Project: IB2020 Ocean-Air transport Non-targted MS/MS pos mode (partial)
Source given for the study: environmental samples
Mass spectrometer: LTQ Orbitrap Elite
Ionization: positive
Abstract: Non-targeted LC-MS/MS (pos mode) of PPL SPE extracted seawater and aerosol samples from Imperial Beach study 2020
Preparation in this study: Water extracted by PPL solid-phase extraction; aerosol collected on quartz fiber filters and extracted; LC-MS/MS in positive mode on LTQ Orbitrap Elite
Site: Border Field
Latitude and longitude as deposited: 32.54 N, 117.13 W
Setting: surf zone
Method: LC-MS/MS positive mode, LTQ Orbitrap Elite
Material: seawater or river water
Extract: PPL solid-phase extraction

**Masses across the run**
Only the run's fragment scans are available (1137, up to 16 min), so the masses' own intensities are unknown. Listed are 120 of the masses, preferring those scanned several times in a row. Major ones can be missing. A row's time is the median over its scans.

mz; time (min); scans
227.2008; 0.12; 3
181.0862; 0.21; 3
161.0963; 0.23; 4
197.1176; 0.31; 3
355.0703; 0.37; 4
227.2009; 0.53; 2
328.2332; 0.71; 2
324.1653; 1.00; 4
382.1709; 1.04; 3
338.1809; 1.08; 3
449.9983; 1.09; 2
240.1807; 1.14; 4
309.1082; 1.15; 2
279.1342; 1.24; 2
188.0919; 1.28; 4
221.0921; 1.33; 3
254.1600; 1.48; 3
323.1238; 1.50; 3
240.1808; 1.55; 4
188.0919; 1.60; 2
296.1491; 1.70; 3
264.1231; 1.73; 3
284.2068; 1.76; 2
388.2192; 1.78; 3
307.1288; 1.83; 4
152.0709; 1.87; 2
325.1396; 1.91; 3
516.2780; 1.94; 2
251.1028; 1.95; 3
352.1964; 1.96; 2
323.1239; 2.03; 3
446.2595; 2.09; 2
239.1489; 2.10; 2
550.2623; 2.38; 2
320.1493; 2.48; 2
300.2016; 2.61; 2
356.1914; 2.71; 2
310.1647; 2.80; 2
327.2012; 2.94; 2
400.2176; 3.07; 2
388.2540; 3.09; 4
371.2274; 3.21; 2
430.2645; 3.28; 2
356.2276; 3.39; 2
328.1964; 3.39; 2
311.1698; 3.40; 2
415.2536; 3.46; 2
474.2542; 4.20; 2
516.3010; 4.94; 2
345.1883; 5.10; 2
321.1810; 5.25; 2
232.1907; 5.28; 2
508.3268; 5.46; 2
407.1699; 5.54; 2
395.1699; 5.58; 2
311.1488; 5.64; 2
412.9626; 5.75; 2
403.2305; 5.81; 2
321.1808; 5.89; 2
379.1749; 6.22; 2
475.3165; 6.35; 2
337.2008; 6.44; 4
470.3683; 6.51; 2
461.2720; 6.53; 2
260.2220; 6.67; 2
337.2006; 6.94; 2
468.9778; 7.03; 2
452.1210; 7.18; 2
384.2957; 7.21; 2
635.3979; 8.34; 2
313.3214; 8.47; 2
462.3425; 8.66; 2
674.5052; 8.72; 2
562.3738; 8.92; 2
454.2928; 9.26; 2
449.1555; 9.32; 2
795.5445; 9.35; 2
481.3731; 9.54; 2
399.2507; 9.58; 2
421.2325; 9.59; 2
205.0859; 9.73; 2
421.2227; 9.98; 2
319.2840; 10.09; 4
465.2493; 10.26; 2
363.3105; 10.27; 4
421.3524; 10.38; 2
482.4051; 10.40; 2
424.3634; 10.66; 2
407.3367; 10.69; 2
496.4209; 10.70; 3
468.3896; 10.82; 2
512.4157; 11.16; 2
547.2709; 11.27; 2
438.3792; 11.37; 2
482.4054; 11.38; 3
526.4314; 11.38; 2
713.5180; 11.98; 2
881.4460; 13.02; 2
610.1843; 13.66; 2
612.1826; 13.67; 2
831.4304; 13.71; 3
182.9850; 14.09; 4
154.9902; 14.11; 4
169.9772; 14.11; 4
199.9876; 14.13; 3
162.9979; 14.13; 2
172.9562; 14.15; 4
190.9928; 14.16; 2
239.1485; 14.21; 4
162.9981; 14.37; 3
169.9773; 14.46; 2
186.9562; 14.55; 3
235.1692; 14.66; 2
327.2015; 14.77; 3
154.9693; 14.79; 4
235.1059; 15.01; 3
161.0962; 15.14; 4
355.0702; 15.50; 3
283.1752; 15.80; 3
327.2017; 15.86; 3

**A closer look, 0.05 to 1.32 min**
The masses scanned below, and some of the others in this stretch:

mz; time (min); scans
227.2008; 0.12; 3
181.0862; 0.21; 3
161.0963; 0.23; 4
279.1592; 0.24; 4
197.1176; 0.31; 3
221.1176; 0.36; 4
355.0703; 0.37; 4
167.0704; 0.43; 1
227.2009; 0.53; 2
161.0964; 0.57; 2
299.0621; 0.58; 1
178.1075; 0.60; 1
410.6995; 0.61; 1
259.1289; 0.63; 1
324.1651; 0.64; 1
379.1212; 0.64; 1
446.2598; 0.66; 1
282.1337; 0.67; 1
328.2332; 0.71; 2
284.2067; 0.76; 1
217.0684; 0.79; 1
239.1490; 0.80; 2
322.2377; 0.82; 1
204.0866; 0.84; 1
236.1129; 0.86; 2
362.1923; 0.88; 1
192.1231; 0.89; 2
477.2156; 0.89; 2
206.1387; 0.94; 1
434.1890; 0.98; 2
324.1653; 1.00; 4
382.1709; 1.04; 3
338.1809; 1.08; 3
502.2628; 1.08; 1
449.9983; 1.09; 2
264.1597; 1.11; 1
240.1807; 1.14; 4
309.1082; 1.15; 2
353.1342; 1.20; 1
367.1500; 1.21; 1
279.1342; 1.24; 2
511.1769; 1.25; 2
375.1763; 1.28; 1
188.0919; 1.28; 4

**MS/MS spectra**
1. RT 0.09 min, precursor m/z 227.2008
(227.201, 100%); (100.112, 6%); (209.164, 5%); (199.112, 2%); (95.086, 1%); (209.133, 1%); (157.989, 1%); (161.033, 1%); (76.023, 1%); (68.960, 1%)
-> Low-mass fragments fit 95.086 C7H11+.

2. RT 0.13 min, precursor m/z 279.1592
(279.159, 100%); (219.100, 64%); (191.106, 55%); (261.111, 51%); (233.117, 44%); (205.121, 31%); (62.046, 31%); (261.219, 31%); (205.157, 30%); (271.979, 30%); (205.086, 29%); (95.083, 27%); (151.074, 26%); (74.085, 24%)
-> Ion formula probably C16H23O4+.

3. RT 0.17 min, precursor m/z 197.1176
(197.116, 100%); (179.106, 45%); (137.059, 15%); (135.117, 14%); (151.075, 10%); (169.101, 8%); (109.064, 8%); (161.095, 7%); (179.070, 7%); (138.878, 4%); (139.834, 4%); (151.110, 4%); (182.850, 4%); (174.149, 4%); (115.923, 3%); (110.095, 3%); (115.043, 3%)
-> Tentatively Loliolide, CC1(C)CC(O)CC2(C)OC(=O)C=C12 (C11H16O3, [M+H]+).
Peaks: m/z 197.116 C11H17O3+ (precursor) | m/z 179.106 C11H15O2+ loss of H2O | m/z 161.095 C11H13O+ loss of 2 H2O | m/z 151.075 C9H11O2+ loss of C2H6O | m/z 137.059 C8H9O2+ loss of C3H8O | m/z 135.117 C10H15+ loss of CH2O3 | m/z 109.064 C7H9O+ loss of C4H8O2
Possible structures for C11H16O3 [M+H]+ (probability): 58% Loliolide, CC1(C)CC(O)CC2(C)OC(=O)C=C12 | 42% none of these

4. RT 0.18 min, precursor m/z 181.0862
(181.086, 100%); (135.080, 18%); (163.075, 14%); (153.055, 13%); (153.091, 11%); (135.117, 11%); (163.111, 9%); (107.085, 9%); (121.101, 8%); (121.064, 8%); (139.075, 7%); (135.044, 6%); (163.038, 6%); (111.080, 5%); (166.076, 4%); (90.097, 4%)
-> Ion C10H13O3+, likely [M+H]+ of C10H12O3; structure open.
Peaks: m/z 181.086 C10H13O3+ (precursor) | m/z 163.075 C10H11O2+ loss of H2O | m/z 153.091 C9H13O2+ loss of CO | m/z 153.055 C8H9O3+ loss of C2H4 | m/z 139.075 C8H11O2+ loss of C2H2O | m/z 135.080 C9H11O+ loss of CH2O2 | m/z 135.044 C8H7O2+ loss of C2H6O | m/z 121.064 C8H9O+ loss of C2H4O2 | m/z 111.080 C7H11O+ loss of C3H2O2 | m/z 107.085 C8H11+ loss of C2H2O3
Possible structures for C10H12O3 [M+H]+ (probability): 11% COc1ccc(CCC(=O)O)cc1 | 89% none of these

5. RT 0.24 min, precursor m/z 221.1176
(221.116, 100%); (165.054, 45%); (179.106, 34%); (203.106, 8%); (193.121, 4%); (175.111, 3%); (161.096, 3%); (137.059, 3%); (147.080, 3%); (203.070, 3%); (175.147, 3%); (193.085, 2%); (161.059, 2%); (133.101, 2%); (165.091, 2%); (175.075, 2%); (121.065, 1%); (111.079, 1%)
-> Ion C13H17O3+, likely [M+H]+ of C13H16O3; structure open.
Peaks: m/z 221.116 C13H17O3+ (precursor) | m/z 203.106 C13H15O2+ loss of H2O | m/z 193.121 C12H17O2+ loss of CO | m/z 193.085 C11H13O3+ loss of C2H4 | m/z 179.106 C11H15O2+ loss of C2H2O | m/z 175.111 C12H15O+ loss of CH2O2 | m/z 165.054 C9H9O3+ loss of C4H8 | m/z 161.096 C11H13O+ loss of C2H4O2 | m/z 147.080 C10H11O+ loss of C3H6O2 | m/z 137.059 C8H9O2+ loss of C5H8O

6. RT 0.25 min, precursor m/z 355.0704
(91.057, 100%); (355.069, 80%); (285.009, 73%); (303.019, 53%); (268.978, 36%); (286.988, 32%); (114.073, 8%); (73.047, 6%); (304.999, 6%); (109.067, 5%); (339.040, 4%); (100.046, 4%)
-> Likely siloxane background ion. This scan alone may not settle the call.

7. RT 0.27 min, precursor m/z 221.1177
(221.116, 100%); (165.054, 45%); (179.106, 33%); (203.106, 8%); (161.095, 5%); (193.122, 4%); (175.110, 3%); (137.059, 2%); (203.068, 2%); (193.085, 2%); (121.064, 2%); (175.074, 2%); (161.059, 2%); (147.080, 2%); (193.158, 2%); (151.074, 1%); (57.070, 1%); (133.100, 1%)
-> Ion C13H17O3+, likely [M+H]+ of C13H16O3; structure open.
Peaks: m/z 221.116 C13H17O3+ (precursor) | m/z 203.106 C13H15O2+ loss of H2O | m/z 193.122 C12H17O2+ loss of CO | m/z 193.085 C11H13O3+ loss of C2H4 | m/z 179.106 C11H15O2+ loss of C2H2O | m/z 175.110 C12H15O+ loss of CH2O2 | m/z 175.074 C11H11O2+ loss of C2H6O | m/z 165.054 C9H9O3+ loss of C4H8 | m/z 161.095 C11H13O+ loss of C2H4O2 | m/z 161.059 C10H9O2+ loss of C3H8O | m/z 137.059 C8H9O2+ loss of C5H8O | m/z 121.064 C8H9O+

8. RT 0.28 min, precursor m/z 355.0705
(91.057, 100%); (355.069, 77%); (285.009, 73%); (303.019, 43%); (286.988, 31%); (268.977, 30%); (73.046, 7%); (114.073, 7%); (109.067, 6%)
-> Likely siloxane background ion. This scan alone may not settle the call.

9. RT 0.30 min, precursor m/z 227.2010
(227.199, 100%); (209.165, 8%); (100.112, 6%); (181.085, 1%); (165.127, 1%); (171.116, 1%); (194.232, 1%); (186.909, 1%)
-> No confident match or formula.

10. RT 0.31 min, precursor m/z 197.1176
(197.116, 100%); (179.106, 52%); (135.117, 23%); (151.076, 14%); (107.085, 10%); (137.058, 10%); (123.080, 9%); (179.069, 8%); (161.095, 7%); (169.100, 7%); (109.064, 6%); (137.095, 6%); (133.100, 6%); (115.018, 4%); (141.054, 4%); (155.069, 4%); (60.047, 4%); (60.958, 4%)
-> Tentatively Loliolide, CC1(C)CC(O)CC2(C)OC(=O)C=C12 (C11H16O3, [M+H]+).
Peaks: m/z 197.116 C11H17O3+ (precursor) | m/z 179.106 C11H15O2+ loss of H2O | m/z 161.095 C11H13O+ loss of 2 H2O | m/z 155.069 C8H11O3+ loss of C3H6 | m/z 141.054 C7H9O3+ loss of C4H8 | m/z 137.095 C9H13O+ loss of C2H4O2 | m/z 137.058 C8H9O2+ loss of C3H8O | m/z 135.117 C10H15+ loss of CH2O3 | m/z 133.100 C10H13+ loss of CH2O2 + H2O | m/z 123.080 C8H11O+ loss of C3H6O2 | m/z 109.064 C7H9O+ loss of C4H8O2 | m/z 107.085 C8H11+ loss of C3H6O3
Possible structures for C11H16O3 [M+H]+ (probability): 60% Loliolide, CC1(C)CC(O)CC2(C)OC(=O)C=C12 | 40% none of these

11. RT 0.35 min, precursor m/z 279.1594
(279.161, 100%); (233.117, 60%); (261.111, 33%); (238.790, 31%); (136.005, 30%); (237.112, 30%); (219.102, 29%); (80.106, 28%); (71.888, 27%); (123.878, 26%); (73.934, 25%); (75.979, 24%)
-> Ion formula C16H23O4+; adduct and structure open. This scan alone may not settle the call.

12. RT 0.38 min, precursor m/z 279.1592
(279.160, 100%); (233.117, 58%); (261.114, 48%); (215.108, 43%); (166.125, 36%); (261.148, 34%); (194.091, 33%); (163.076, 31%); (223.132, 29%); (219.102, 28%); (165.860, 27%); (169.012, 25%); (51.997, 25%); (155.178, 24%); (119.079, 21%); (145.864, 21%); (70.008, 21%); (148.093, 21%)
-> Ion formula probably C16H23O4+.

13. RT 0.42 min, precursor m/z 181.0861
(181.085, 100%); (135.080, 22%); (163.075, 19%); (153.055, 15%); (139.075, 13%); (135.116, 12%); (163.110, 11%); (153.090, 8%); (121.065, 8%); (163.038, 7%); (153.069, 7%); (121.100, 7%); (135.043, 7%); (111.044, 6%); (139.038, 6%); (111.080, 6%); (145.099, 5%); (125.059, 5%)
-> Ion C10H13O3+, likely [M+H]+ of C10H12O3; structure open.
Peaks: m/z 181.085 C10H13O3+ (precursor) | m/z 163.075 C10H11O2+ loss of H2O | m/z 153.090 C9H13O2+ loss of CO | m/z 153.055 C8H9O3+ loss of C2H4 | m/z 139.075 C8H11O2+ loss of C2H2O | m/z 139.038 C7H7O3+ loss of C3H6 | m/z 135.080 C9H11O+ loss of CH2O2 | m/z 135.043 C8H7O2+ loss of C2H6O | m/z 125.059 C7H9O2+ loss of C3H4O | m/z 121.065 C8H9O+ loss of C2H4O2 | m/z 111.080 C7H11O+ loss of C3H2O2 | m/z 111.044 C6H7O2+ loss of C4H6O
Possible structures for C10H12O3 [M+H]+ (probability): 11% COc1ccc(CCC(=O)O)cc1 | 89% none of these

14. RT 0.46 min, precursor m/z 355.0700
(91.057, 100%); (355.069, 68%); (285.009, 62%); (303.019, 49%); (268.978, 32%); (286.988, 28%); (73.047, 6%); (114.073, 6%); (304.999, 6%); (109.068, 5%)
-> Likely siloxane background ion. This scan alone may not settle the call.

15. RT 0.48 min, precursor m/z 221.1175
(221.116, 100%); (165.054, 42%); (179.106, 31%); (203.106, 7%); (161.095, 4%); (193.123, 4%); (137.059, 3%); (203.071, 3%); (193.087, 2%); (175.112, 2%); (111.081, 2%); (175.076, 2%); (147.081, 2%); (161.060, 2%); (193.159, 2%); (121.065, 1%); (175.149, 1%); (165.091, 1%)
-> Ion C13H17O3+, likely [M+H]+ of C13H16O3; structure open.
Peaks: m/z 221.116 C13H17O3+ (precursor) | m/z 203.106 C13H15O2+ loss of H2O | m/z 193.123 C12H17O2+ loss of CO | m/z 179.106 C11H15O2+ loss of C2H2O | m/z 165.054 C9H9O3+ loss of C4H8 | m/z 161.095 C11H13O+ loss of C2H4O2 | m/z 147.081 C10H11O+ loss of C3H6O2 | m/z 137.059 C8H9O2+ loss of C5H8O | m/z 111.081 C7H11O+

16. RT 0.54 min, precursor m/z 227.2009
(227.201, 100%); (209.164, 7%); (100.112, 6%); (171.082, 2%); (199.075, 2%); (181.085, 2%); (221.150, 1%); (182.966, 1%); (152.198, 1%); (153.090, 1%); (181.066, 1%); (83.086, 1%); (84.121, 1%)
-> Low-mass fragments fit 83.086 C6H11+.

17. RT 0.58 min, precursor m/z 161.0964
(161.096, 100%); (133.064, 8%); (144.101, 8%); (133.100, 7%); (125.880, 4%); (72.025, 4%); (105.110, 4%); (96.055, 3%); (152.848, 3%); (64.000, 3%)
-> Ion formula C11H13O+; adduct and structure open. This scan alone may not settle the call.

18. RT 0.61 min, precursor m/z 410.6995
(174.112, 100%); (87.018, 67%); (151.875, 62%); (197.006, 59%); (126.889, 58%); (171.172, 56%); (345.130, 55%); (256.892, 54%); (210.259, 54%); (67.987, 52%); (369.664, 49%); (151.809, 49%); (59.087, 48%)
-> Likely inorganic or metal-containing ion. This scan alone may not settle the call.

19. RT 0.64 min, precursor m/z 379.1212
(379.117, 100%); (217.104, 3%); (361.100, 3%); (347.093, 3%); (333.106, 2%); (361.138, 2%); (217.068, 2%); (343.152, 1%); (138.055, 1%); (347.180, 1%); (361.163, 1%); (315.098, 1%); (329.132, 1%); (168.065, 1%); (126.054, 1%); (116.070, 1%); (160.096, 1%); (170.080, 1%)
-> Likely metal adduct ion.

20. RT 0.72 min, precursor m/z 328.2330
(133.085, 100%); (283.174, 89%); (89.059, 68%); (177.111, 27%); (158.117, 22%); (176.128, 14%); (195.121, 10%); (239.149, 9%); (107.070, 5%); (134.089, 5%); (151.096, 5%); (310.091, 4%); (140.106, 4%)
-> Ion formula probably C14H34NO7+.
Peaks: m/z 283.174 C12H27O7+ loss of C2H7N | m/z 195.121 C8H19O5+ | m/z 177.111 C8H17O4+ | m/z 176.128 C8H18NO3+ | m/z 158.117 C8H16NO2+ | m/z 151.096 C6H15O4+ | m/z 133.085 C6H13O3+ | m/z 107.070 C4H11O3+ | m/z 89.059 C4H9O2+

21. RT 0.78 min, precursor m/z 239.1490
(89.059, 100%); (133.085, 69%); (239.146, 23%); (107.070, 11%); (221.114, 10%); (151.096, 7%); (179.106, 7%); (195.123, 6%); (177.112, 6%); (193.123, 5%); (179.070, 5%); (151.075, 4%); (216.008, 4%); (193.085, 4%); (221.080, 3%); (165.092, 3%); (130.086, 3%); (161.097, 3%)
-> [M+H]+ of C10H22O6; probably pentaethylene glycol, OCCOCCOCCOCCOCCO or a near isomer.
Peaks: m/z 239.146 C10H23O6+ (precursor) | m/z 195.123 C8H19O5+ loss of C2H4O | m/z 177.112 C8H17O4+ loss of C2H6O2 | m/z 151.096 C6H15O4+ loss of C4H8O2 | m/z 133.085 C6H13O3+ | m/z 107.070 C4H11O3+ | m/z 89.059 C4H9O2+
Possible structures for C10H22O6 [M+H]+ (probability): 49% pentaethylene glycol, OCCOCCOCCOCCOCCO | 51% none of these

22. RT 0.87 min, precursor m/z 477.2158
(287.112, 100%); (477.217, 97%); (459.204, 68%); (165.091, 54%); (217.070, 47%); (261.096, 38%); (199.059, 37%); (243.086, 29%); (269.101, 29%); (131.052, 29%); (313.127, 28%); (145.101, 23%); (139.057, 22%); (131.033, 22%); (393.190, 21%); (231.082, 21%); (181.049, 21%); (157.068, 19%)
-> Losses from the precursor: H2O to 459.204. Low-mass fragments fit 165.091 C10H13O2+, 145.101 C11H13+, 131.033 C5H7O4+. Formula candidates: C22H37O9S+ 0.15.

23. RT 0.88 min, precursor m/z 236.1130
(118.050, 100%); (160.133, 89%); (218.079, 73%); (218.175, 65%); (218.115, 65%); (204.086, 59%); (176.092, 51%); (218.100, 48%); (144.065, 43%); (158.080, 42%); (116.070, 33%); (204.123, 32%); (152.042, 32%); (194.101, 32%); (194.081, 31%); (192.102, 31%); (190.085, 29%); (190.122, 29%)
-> Ion C9H18NO6+, likely [M+H]+ of C9H17NO6; structure open.
Peaks: m/z 204.086 C8H14NO5+ loss of CH4O | m/z 194.101 C7H16NO5+ loss of C2H2O | m/z 176.092 C7H14NO4+ loss of C2H4O2 | m/z 158.080 C7H12NO3+ loss of C2H6O3 | m/z 144.065 C6H10NO3+ loss of C3H8O3 | m/z 118.050 C4H8NO3+ | m/z 116.070 C5H10NO2+
Possible structures for C9H17NO6 [M+H]+ (probability): 4% CC(=O)OC(C)C(NC(C)C(O)O)C(=O)O | 4% CC(NC(CCCC(=O)O)C(=O)O)C(O)O | 3% O=C(O)CCCC(NCC(O)CO)C(=O)O | 89% none of these

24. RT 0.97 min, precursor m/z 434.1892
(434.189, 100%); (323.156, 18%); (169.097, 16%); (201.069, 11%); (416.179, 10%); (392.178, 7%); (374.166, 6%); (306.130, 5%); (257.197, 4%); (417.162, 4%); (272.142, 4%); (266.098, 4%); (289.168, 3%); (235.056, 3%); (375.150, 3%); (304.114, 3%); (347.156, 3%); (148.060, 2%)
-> Losses from the precursor: NH3 to 417.162, C2H2O to 392.178, C2H4O2 to 374.166. Low-mass fragments fit 169.097 C8H13N2O2+, 148.060 C5H10NO4+.

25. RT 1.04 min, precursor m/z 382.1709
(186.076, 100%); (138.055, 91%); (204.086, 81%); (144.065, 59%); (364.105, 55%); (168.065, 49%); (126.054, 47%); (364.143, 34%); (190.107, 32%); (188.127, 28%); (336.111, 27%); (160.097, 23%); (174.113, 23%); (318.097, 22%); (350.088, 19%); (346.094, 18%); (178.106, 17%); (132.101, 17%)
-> Ion C15H28NO10+, likely [M+H]+ of C15H27NO10; structure open.
Peaks: m/z 204.086 C8H14NO5+ | m/z 190.107 C8H16NO4+ | m/z 188.127 C9H18NO3+ | m/z 186.076 C8H12NO4+ | m/z 178.106 C7H16NO4+ | m/z 168.065 C8H10NO3+ | m/z 160.097 C7H14NO3+ | m/z 144.065 C6H10NO3+ | m/z 138.055 C7H8NO2+ | m/z 132.101 C6H14NO2+ | m/z 126.054 C6H8NO2+
Possible structures for C15H27NO10 [M+H]+ (probability): 10% alpha-Fucp-(1->3)-GlcpNAcOMe, COC1OC(CO)C(O)C(OC2OC(C)C(O)C(O)C2O)C1NC(C)=O | 4% COC1OC(CO)C(OC2OC(C)C(O)C(O)C2O)C(O)C1NC(C)=O | 86% none of these

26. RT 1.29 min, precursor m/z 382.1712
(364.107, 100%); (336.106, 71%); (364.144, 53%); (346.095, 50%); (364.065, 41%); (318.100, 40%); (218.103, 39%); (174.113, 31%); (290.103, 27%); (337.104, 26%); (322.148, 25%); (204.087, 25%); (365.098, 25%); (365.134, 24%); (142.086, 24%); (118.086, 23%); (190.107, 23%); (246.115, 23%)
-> Losses from the precursor: C2H4O2 to 322.148. Low-mass fragments fit 142.086 C7H12NO2+.

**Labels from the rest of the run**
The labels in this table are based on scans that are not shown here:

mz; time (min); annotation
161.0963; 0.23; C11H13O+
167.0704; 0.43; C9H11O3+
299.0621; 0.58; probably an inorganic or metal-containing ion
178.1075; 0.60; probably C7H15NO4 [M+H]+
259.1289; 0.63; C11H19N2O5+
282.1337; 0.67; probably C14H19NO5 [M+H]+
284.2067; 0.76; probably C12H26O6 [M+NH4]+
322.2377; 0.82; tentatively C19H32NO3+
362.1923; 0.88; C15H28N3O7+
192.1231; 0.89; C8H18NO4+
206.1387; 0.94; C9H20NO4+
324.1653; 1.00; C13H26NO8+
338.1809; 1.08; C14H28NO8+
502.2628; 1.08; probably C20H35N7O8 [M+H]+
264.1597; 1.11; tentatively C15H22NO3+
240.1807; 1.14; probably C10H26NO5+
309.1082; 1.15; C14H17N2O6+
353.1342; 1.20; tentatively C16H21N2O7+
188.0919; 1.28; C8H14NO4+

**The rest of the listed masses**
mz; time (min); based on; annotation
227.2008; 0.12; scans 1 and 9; not assigned
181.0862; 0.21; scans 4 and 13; probably C10H12O3 [M+H]+
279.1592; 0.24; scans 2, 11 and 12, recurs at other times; tentatively C16H23O4+ (perhaps background, or a peak's tail)
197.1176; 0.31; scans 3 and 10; tentatively Loliolide, C11H16O3 [M+H]+
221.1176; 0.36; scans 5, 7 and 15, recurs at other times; probably C13H16O3 [M+H]+ (perhaps background, or a peak's tail)
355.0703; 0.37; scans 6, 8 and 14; probably a siloxane background ion
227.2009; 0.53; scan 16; not assigned
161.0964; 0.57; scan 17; probably C11H13O+
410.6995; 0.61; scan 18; probably an inorganic or metal-containing ion
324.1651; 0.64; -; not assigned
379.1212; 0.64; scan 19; probably a metal adduct ion
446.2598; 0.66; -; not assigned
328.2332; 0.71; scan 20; tentatively C14H34NO7+
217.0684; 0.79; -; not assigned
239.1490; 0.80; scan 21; likely pentaethylene glycol or an isomer, C10H22O6 [M+H]+, usually a lab contaminant
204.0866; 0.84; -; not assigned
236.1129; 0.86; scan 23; probably C9H17NO6 [M+H]+
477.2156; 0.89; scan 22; not assigned
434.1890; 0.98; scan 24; not assigned
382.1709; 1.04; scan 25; probably C15H27NO10 [M+H]+
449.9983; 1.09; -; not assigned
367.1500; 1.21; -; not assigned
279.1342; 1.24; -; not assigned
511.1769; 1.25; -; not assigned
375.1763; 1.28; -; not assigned